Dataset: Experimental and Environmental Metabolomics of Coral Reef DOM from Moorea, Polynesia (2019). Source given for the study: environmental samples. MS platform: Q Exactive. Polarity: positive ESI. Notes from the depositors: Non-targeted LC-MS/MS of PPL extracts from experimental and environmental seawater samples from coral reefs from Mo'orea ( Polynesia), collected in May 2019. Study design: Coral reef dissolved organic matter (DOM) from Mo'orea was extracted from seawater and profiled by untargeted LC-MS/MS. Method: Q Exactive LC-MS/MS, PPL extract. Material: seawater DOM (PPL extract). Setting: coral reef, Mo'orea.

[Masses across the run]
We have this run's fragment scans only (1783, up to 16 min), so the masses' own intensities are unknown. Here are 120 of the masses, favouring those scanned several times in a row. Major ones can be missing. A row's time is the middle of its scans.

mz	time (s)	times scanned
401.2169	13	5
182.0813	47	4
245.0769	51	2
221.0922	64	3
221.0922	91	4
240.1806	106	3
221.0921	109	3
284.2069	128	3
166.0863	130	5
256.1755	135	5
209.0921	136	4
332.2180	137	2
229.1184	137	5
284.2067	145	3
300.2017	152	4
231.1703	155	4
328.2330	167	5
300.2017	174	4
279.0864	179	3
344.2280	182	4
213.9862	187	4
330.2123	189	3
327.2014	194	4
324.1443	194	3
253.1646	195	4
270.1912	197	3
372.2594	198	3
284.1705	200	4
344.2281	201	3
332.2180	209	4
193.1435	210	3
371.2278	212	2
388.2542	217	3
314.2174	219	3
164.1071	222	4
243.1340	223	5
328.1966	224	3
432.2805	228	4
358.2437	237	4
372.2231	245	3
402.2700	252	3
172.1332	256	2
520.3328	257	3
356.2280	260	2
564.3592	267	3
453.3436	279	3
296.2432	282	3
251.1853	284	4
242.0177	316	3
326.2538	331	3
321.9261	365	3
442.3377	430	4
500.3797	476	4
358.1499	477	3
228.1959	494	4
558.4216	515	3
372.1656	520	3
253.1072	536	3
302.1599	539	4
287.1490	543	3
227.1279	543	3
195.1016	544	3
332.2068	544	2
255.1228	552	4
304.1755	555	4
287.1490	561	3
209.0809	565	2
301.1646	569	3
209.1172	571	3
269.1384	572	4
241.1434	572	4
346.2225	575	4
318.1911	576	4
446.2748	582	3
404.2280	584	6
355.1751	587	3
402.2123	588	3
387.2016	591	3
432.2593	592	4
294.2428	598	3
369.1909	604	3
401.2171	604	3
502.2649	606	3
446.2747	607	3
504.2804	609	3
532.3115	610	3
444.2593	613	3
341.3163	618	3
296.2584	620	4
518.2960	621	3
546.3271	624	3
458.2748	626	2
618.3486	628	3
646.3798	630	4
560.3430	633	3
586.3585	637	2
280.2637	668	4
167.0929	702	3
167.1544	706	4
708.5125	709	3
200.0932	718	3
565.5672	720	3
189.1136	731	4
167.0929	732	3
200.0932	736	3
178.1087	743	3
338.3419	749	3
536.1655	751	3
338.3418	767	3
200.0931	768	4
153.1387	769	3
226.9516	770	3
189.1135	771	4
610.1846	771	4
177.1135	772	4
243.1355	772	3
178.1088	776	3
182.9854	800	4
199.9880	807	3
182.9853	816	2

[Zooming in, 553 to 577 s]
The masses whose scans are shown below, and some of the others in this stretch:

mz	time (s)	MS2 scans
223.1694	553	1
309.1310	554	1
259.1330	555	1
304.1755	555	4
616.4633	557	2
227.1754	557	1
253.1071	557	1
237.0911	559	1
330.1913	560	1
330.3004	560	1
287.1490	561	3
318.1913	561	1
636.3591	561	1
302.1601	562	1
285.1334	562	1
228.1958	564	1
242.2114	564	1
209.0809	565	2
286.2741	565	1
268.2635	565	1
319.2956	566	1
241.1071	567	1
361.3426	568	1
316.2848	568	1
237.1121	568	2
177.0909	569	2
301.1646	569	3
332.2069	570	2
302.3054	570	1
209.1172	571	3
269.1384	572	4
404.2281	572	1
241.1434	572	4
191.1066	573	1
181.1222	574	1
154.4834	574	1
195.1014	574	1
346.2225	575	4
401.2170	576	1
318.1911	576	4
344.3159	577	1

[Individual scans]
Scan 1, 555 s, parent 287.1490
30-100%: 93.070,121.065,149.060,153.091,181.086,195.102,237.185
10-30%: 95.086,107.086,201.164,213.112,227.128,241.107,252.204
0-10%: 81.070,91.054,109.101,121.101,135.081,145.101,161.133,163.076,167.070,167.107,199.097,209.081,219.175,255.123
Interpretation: Ion C14H23O6+, likely [M+H]+ of C14H22O6; structure open.
Annotated peaks:
- 255.123 C13H19O5+ (loss of CH4O)
- 241.107 C12H17O5+ (loss of C2H6O)
- 227.128 C12H19O4+ (loss of C2H4O2)
- 213.112 C11H17O4+ (loss of C3H6O2)
- 209.081 C11H13O4+
- 199.097 C10H15O4+ (loss of C4H8O2)
- 195.102 C11H15O3+ (loss of C3H8O3)
- 181.086 C10H13O3+
- 167.107 C10H15O2+
- 167.070 C9H11O3+
- 161.133 C12H17+
- 153.091 C9H13O2+
- 149.060 C9H9O2+
- 145.101 C11H13+
- 135.081 C9H11O+
- 121.101 C9H13+
- 121.065 C8H9O+
- 109.101 C8H13+
- 107.086 C8H11+
- 95.086 C7H11+
- 93.070 C7H9+
- 91.054 C7H7+
- 81.070 C6H9+

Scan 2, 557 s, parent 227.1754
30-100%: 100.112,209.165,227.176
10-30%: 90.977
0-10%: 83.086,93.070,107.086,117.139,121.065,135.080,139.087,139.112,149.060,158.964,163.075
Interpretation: The ion is C12H23N2O2+.
Annotated peaks:
- 227.176 precursor
- 209.165 C12H21N2O+ (loss of H2O)
- 121.065 C8H9O+
- 107.086 C8H11+
- 100.112 C6H14N+

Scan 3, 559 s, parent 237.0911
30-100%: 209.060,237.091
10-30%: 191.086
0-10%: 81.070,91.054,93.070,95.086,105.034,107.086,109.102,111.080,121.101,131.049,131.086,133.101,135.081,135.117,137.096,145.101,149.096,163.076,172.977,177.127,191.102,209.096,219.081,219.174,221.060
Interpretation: Best ion formula, uncertain: C16H13O2+.
Annotated peaks:
- 237.091 precursor
- 221.060 C15H9O2+ (loss of CH4)
- 219.081 C16H11O+ (loss of H2O)
- 209.096 C15H13O+ (loss of CO)
- 209.060 C14H9O2+ (loss of C2H4)
- 191.086 C15H11+ (loss of CH2O2)
- 131.049 C9H7O+
- 105.034 C7H5O+
- 91.054 C7H7+

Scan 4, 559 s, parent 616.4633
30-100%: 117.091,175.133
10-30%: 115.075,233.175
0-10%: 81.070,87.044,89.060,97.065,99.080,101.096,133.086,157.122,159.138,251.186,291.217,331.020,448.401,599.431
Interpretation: PPG (10), CC(O)COC(C)COC(C)COC(C)COC(C)COC(C)COC(C)COC(C)COC(C)COC(C)CO or a close isomer (C30H62O11, [M+NH4]+). Class: Organooxygen compounds.
Annotated peaks:
- 233.175 C12H25O4+
- 175.133 C9H19O3+
- 117.091 C6H13O2+
- 115.075 C6H11O2+
- 101.096 C6H13O+
- 99.080 C6H11O+
Ranked candidates for C30H62O11 [M+NH4]+:
- PPG (10), CC(O)COC(C)COC(C)COC(C)COC(C)COC(C)COC(C)COC(C)COC(C)COC(C)CO (48%)
- CC(O)COC(C)COC(C)COC(C)COC(C)COCC(C)OCC(C)OCC(C)OCC(C)OCC(C)O (10%)
- not listed (42%)

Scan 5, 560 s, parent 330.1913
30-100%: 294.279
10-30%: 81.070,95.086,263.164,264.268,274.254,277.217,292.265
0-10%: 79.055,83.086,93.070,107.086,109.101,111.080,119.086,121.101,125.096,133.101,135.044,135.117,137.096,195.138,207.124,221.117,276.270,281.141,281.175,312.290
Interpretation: Best ion formula, uncertain: C16H28NO6+. This ion alone may not settle the call. Some main peaks are unassigned, so the spectrum may be mixed.

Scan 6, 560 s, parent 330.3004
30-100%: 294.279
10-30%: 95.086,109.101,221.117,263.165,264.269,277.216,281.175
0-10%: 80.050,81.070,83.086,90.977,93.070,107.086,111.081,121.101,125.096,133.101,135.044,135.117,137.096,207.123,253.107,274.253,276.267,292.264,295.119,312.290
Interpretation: Ion C19H40NO3+, likely [M+H]+ of C19H39NO3; structure open.
Annotated peaks:
- 312.290 C19H38NO2+ (loss of H2O)
- 294.279 C19H36NO+ (loss of 2 H2O)
- 264.269 C18H34N+
- 137.096 C9H13O+
- 135.117 C10H15+
- 133.101 C10H13+
- 125.096 C8H13O+
- 121.101 C9H13+
- 111.081 C7H11O+
- 109.101 C8H13+
- 107.086 C8H11+
- 95.086 C7H11+
- 93.070 C7H9+
- 83.086 C6H11+
- 81.070 C6H9+
- 80.050 C5H6N+
Ranked candidates for C19H39NO3 [M+H]+:
- Penaresidin A, CCC(C)C(O)CCCCCCCCCCC1NC(CO)C1O (21%)
- CCC(C)CC(O)CCCCCCCCCC1NC(CO)C1O (10%)
- Penaresidin B, CC(C)CC(O)CCCCCCCCCCC1NC(CO)C1O (6%)
- not listed (63%)

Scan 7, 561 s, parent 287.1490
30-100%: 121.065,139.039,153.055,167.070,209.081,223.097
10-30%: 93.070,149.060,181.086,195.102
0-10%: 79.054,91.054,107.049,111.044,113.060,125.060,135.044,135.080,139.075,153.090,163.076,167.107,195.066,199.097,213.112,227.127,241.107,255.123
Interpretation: Ion C14H23O6+, likely [M+H]+ of C14H22O6; structure open.
Annotated peaks:
- 255.123 C13H19O5+ (loss of CH4O)
- 241.107 C12H17O5+ (loss of C2H6O)
- 227.127 C12H19O4+ (loss of C2H4O2)
- 223.097 C12H15O4+
- 209.081 C11H13O4+
- 195.102 C11H15O3+ (loss of C3H8O3)
- 181.086 C10H13O3+
- 167.070 C9H11O3+
- 153.090 C9H13O2+
- 153.055 C8H9O3+
- 149.060 C9H9O2+
- 139.039 C7H7O3+
- 135.044 C8H7O2+
- 125.060 C7H9O2+
- 121.065 C8H9O+
- 93.070 C7H9+
- 79.054 C6H7+

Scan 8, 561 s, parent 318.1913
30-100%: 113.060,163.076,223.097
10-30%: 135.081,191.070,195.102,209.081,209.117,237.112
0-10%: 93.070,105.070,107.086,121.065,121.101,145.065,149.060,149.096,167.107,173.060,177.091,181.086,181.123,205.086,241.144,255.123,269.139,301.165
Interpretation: Best ion formula, uncertain: C15H28NO6+.
Annotated peaks:
- 269.139 C14H21O5+
- 255.123 C13H19O5+
- 241.144 C13H21O4+ (loss of C2H7NO2)
- 237.112 C13H17O4+
- 223.097 C12H15O4+
- 209.117 C12H17O3+
- 205.086 C12H13O3+
- 163.076 C10H11O2+
- 149.096 C10H13O+
- 149.060 C9H9O2+
- 135.081 C9H11O+
- 113.060 C6H9O2+
Ranked candidates for C15H24O6 [M+NH4]+:
- 1,2,3-trimethoxy-4,5,6-tris(methoxymethyl)benzene, COCc1c(COC)c(OC)c(OC)c(OC)c1COC (6%)
- 1,3,5-trimethoxy-2,4,6-tris(methoxymethyl)benzene, COCc1c(OC)c(COC)c(OC)c(COC)c1OC (4%)
- not listed (90%)

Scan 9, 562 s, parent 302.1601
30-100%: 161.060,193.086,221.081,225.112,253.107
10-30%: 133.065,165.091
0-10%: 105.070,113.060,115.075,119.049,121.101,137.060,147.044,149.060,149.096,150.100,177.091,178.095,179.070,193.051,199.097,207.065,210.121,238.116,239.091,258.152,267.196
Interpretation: Ion C14H24NO6+, likely [M+NH4]+ of C14H20O6; structure open.
Annotated peaks:
- 253.107 C13H17O5+
- 225.112 C12H17O4+ (loss of C2H7NO2)
- 221.081 C12H13O4+
- 207.065 C11H11O4+
- 193.086 C11H13O3+
- 165.091 C10H13O2+
- 161.060 C10H9O2+
- 147.044 C9H7O2+
- 133.065 C9H9O+
- 113.060 C6H9O2+
Ranked candidates for C14H20O6 [M+NH4]+:
- trimethyl (2S,3S)-bicyclo[2.2.2]octane-1,2,3-tricarboxylate, COC(=O)C1C2CCC(C(=O)OC)(CC2)C1C(=O)OC (13%)
- not listed (87%)

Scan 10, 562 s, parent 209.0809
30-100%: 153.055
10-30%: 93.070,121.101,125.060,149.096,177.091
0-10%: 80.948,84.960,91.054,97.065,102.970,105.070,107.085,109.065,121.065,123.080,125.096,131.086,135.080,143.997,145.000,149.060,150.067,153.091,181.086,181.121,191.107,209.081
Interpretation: The ion is C11H13O4+.
Annotated peaks:
- 209.081 precursor
- 153.055 C8H9O3+ (loss of C3H4O)
- 125.060 C7H9O2+ (loss of C4H4O2)
- 121.101 C9H13+ (loss of C2O4)
- 121.065 C8H9O+ (loss of C3H4O3)
- 93.070 C7H9+

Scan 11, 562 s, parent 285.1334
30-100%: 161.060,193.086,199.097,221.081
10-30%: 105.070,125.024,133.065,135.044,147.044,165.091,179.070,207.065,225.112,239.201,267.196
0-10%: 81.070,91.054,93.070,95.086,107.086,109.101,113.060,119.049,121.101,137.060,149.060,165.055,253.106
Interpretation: Comes out with scan 9, and the two masses fit one molecule, C14H20O6, as [M+NH4]+ there and [M+H]+ here. So this ion is probably C14H21O6+.
Annotated peaks:
- 225.112 C12H17O4+ (loss of C2H4O2)
- 221.081 C12H13O4+
- 207.065 C11H11O4+
- 199.097 C10H15O4+ (loss of C4H6O2)
- 193.086 C11H13O3+ (loss of C3H8O3)
- 179.070 C10H11O3+
- 165.091 C10H13O2+
- 165.055 C9H9O3+
- 149.060 C9H9O2+
- 147.044 C9H7O2+
- 135.044 C8H7O2+
- 133.065 C9H9O+
- 125.024 C6H5O3+
- 121.101 C9H13+
- 119.049 C8H7O+
- 109.101 C8H13+
- 105.070 C8H9+
- 95.086 C7H11+
- 81.070 C6H9+

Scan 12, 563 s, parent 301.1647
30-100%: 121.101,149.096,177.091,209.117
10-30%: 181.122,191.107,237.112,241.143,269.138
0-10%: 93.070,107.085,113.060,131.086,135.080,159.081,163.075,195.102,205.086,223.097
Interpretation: Ion C15H25O6+, likely [M+H]+ of C15H24O6; structure open.
Annotated peaks:
- 269.138 C14H21O5+ (loss of CH4O)
- 241.143 C13H21O4+ (loss of C2H4O2)
- 237.112 C13H17O4+
- 209.117 C12H17O3+ (loss of C3H8O3)
- 191.107 C12H15O2+
- 181.122 C11H17O2+
- 149.096 C10H13O+
- 121.101 C9H13+
- 113.060 C6H9O2+

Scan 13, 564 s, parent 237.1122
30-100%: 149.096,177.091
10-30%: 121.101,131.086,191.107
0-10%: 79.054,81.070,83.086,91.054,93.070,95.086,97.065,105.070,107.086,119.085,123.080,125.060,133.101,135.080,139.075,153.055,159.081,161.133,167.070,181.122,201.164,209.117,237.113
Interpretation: The ion is C13H17O4+.
Annotated peaks:
- 237.113 precursor
- 191.107 C12H15O2+ (loss of CH2O2)
- 177.091 C11H13O2+ (loss of C2H4O2)
- 159.081 C11H11O+ (loss of C2H6O3)
- 149.096 C10H13O+ (loss of C3H4O3)
- 135.080 C9H11O+
- 133.101 C10H13+
- 131.086 C10H11+
- 121.101 C9H13+
- 93.070 C7H9+

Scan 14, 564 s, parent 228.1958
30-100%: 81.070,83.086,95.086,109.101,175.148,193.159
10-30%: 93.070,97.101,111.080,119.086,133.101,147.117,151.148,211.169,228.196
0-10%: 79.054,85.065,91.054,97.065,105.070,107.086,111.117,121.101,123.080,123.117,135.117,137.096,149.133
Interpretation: The ion is C13H26NO2+. Class: Fatty Acyls.
Annotated peaks:
- 228.196 precursor
- 211.169 C13H23O2+ (loss of NH3)
- 193.159 C13H21O+ (loss of H2O + NH3)
- 175.148 C13H19+ (loss of 2 H2O + NH3)
- 151.148 C11H19+ (loss of C2H7NO2)
- 149.133 C11H17+
- 147.117 C11H15+
- 135.117 C10H15+
- 133.101 C10H13+
- 123.117 C9H15+
- 123.080 C8H11O+
- 121.101 C9H13+
- 119.086 C9H11+
- 111.117 C8H15+
- 111.080 C7H11O+
- 109.101 C8H13+
- 107.086 C8H11+
- 105.070 C8H9+
- 97.101 C7H13+
- 97.065 C6H9O+
- 95.086 C7H11+
- 93.070 C7H9+
- 91.054 C7H7+
- 85.065 C5H9O+
- 83.086 C6H11+
- 81.070 C6H9+
- 79.054 C6H7+

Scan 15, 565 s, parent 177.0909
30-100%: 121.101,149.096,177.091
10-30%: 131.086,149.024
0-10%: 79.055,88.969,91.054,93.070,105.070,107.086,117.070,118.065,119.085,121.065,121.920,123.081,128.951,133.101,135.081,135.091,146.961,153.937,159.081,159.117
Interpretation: The ion is C11H13O2+.
Annotated peaks:
- 177.091 precursor
- 159.081 C11H11O+ (loss of H2O)
- 149.096 C10H13O+ (loss of CO)
- 135.081 C9H11O+ (loss of C2H2O)
- 131.086 C10H11+ (loss of CH2O2)
- 121.101 C9H13+ (loss of C2O2)
- 107.086 C8H11+ (loss of C3H2O2)
- 105.070 C8H9+ (loss of C3H4O2)
- 93.070 C7H9+ (loss of C4H4O2)
- 91.054 C7H7+ (loss of C4H6O2)

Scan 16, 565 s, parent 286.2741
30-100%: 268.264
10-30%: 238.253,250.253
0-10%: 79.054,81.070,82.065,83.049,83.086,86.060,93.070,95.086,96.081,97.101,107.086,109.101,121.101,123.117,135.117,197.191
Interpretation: Ion C17H36NO2+, likely [M+H]+ of C17H35NO2; structure open. Class: Organooxygen compounds.
Annotated peaks:
- 268.264 C17H34NO+ (loss of H2O)
- 250.253 C17H32N+ (loss of 2 H2O)
- 238.253 C16H32N+ (loss of CH4O2)
- 95.086 C7H11+
- 81.070 C6H9+

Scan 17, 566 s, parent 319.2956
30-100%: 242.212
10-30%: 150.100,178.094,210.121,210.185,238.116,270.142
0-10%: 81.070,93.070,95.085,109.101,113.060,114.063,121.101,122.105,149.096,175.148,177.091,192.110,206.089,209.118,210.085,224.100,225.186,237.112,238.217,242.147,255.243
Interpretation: Best ion formula, uncertain: C17H39N2O3+. This ion alone may not settle the call.
Annotated peaks:
- 255.243 C15H31N2O+
- 242.212 C14H28NO2+
- 149.096 C10H13O+
- 113.060 C6H9O2+

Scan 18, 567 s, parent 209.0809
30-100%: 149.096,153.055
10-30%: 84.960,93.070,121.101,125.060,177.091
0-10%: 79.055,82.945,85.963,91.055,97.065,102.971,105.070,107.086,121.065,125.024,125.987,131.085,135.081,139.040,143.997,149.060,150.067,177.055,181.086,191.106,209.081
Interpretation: The ion is C11H13O4+.
Annotated peaks:
- 209.081 precursor
- 153.055 C8H9O3+ (loss of C3H4O)
- 131.085 C10H11+ (loss of CH2O4)
- 125.060 C7H9O2+ (loss of C4H4O2)
- 121.101 C9H13+ (loss of C2O4)
- 121.065 C8H9O+ (loss of C3H4O3)
- 93.070 C7H9+

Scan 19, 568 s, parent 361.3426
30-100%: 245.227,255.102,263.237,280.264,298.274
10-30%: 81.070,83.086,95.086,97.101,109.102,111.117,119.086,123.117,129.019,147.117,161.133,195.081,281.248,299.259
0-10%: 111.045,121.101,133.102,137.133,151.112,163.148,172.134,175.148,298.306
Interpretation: Small ions: 151.112 C10H15O+, 147.117 C11H15+, 137.133 C10H17+, 133.102 C10H13+, 123.117 C9H15+, 121.101 C9H13+, 119.086 C9H11+, 111.117 C8H15+, 111.045 C6H7O2+, 109.102 C8H13+, 97.101 C7H13+, 95.086 C7H11+, 83.086 C6H11+, 81.070 C6H9+. Tentative formulas, best first: C20H45N2O3+ 0.35.

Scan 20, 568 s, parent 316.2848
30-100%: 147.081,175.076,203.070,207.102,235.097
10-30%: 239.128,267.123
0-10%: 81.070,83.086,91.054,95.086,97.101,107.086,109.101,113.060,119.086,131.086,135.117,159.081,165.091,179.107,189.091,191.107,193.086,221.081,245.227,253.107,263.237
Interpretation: The ion is C18H38NO3+. This scan alone may not settle the call. Some main peaks are unassigned, so the spectrum may be mixed.

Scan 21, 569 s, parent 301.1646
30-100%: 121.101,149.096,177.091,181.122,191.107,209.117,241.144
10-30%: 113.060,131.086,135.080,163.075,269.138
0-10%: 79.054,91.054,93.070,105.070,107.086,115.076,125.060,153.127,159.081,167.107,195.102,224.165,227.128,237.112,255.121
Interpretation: Ion C15H25O6+, likely [M+H]+ of C15H24O6; structure open.
Annotated peaks:
- 269.138 C14H21O5+ (loss of CH4O)
- 241.144 C13H21O4+ (loss of C2H4O2)
- 209.117 C12H17O3+ (loss of C3H8O3)
- 195.102 C11H15O3+
- 191.107 C12H15O2+
- 181.122 C11H17O2+
- 167.107 C10H15O2+
- 163.075 C10H11O2+
- 159.081 C11H11O+
- 149.096 C10H13O+
- 135.080 C9H11O+
- 131.086 C10H11+
- 121.101 C9H13+
- 113.060 C6H9O2+
- 107.086 C8H11+

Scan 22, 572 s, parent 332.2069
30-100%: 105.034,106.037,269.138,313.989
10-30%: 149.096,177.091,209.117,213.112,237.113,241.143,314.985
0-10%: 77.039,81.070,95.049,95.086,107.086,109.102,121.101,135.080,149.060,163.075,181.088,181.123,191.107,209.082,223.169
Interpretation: Ion C16H30NO6+, likely [M+NH4]+ of C16H26O6; structure open. This scan alone may not settle the call.
Annotated peaks:
- 269.138 C14H21O5+
- 241.143 C13H21O4+ (loss of C3H9NO2)
- 237.113 C13H17O4+
- 223.169 C14H23O2+
- 213.112 C11H17O4+
- 181.123 C11H17O2+
- 177.091 C11H13O2+
- 163.075 C10H11O2+
- 149.096 C10H13O+
- 149.060 C9H9O2+
- 135.080 C9H11O+
- 121.101 C9H13+
- 109.102 C8H13+
- 107.086 C8H11+
- 105.034 C7H5O+
- 95.086 C7H11+
- 95.049 C6H7O+
- 81.070 C6H9+

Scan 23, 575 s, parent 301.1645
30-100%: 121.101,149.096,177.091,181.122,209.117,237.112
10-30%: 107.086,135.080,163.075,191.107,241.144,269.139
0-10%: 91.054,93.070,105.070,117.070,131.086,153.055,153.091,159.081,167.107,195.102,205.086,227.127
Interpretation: Ion C15H25O6+, likely [M+H]+ of C15H24O6; structure open.
Annotated peaks:
- 269.139 C14H21O5+ (loss of CH4O)
- 241.144 C13H21O4+ (loss of C2H4O2)
- 237.112 C13H17O4+
- 209.117 C12H17O3+ (loss of C3H8O3)
- 195.102 C11H15O3+
- 191.107 C12H15O2+
- 181.122 C11H17O2+
- 167.107 C10H15O2+
- 163.075 C10H11O2+
- 149.096 C10H13O+
- 135.080 C9H11O+
- 131.086 C10H11+
- 121.101 C9H13+
- 107.086 C8H11+

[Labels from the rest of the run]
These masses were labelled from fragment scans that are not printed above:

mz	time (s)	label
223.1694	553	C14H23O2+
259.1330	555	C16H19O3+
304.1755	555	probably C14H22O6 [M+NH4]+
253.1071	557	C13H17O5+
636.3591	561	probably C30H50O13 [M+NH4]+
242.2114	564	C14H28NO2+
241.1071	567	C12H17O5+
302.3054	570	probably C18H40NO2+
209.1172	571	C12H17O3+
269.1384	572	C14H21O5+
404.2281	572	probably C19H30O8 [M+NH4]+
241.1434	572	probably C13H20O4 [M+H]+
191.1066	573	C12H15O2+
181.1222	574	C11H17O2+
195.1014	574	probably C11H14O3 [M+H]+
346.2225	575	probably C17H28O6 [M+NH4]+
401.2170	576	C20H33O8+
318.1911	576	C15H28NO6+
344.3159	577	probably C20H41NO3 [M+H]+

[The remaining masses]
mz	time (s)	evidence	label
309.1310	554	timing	probably [M+Na]+ of the molecule that gives 304.1755 (C14H22O6)
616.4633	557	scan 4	PPG (10) or an isomer, C30H62O11 [M+NH4]+, usually a lab contaminant
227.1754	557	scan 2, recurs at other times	C12H23N2O2+ (perhaps background, or a peak's tail)
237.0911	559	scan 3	tentatively C16H13O2+
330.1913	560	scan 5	tentatively C16H28NO6+ (the spectrum may be mixed)
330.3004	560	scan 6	probably C19H39NO3 [M+H]+
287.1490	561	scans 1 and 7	probably C14H22O6 [M+H]+
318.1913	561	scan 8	tentatively C15H28NO6+
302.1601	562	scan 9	probably C14H20O6 [M+NH4]+
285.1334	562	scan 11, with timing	probably [M+H]+ of the molecule that gives 302.1601 (C14H20O6)
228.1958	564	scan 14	C13H26NO2+
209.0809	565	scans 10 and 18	C11H13O4+
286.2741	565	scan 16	probably C17H35NO2 [M+H]+
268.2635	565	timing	probably [M+H-H2O]+ of the molecule that gives 286.2741 (C17H35NO2)
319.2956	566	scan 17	tentatively C17H39N2O3+
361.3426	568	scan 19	not assigned
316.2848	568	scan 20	probably C18H38NO3+ (the spectrum may be mixed)
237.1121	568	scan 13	C13H17O4+
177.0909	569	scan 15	C11H13O2+
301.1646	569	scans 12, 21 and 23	probably C15H24O6 [M+H]+
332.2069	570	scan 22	probably C16H26O6 [M+NH4]+
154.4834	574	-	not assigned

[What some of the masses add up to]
- At 555 s, 2 masses probably come from one molecule, C14H22O6: 304.1755 [M+NH4]+ and 309.1310 [M+Na]+.
- At 562 s, 2 masses probably come from one molecule, C14H20O6: 302.1601 [M+NH4]+ and 285.1334 [M+H]+.
- At 565 s, 2 masses probably come from one molecule, C17H35NO2: 286.2741 [M+H]+ and 268.2635 [M+H-H2O]+.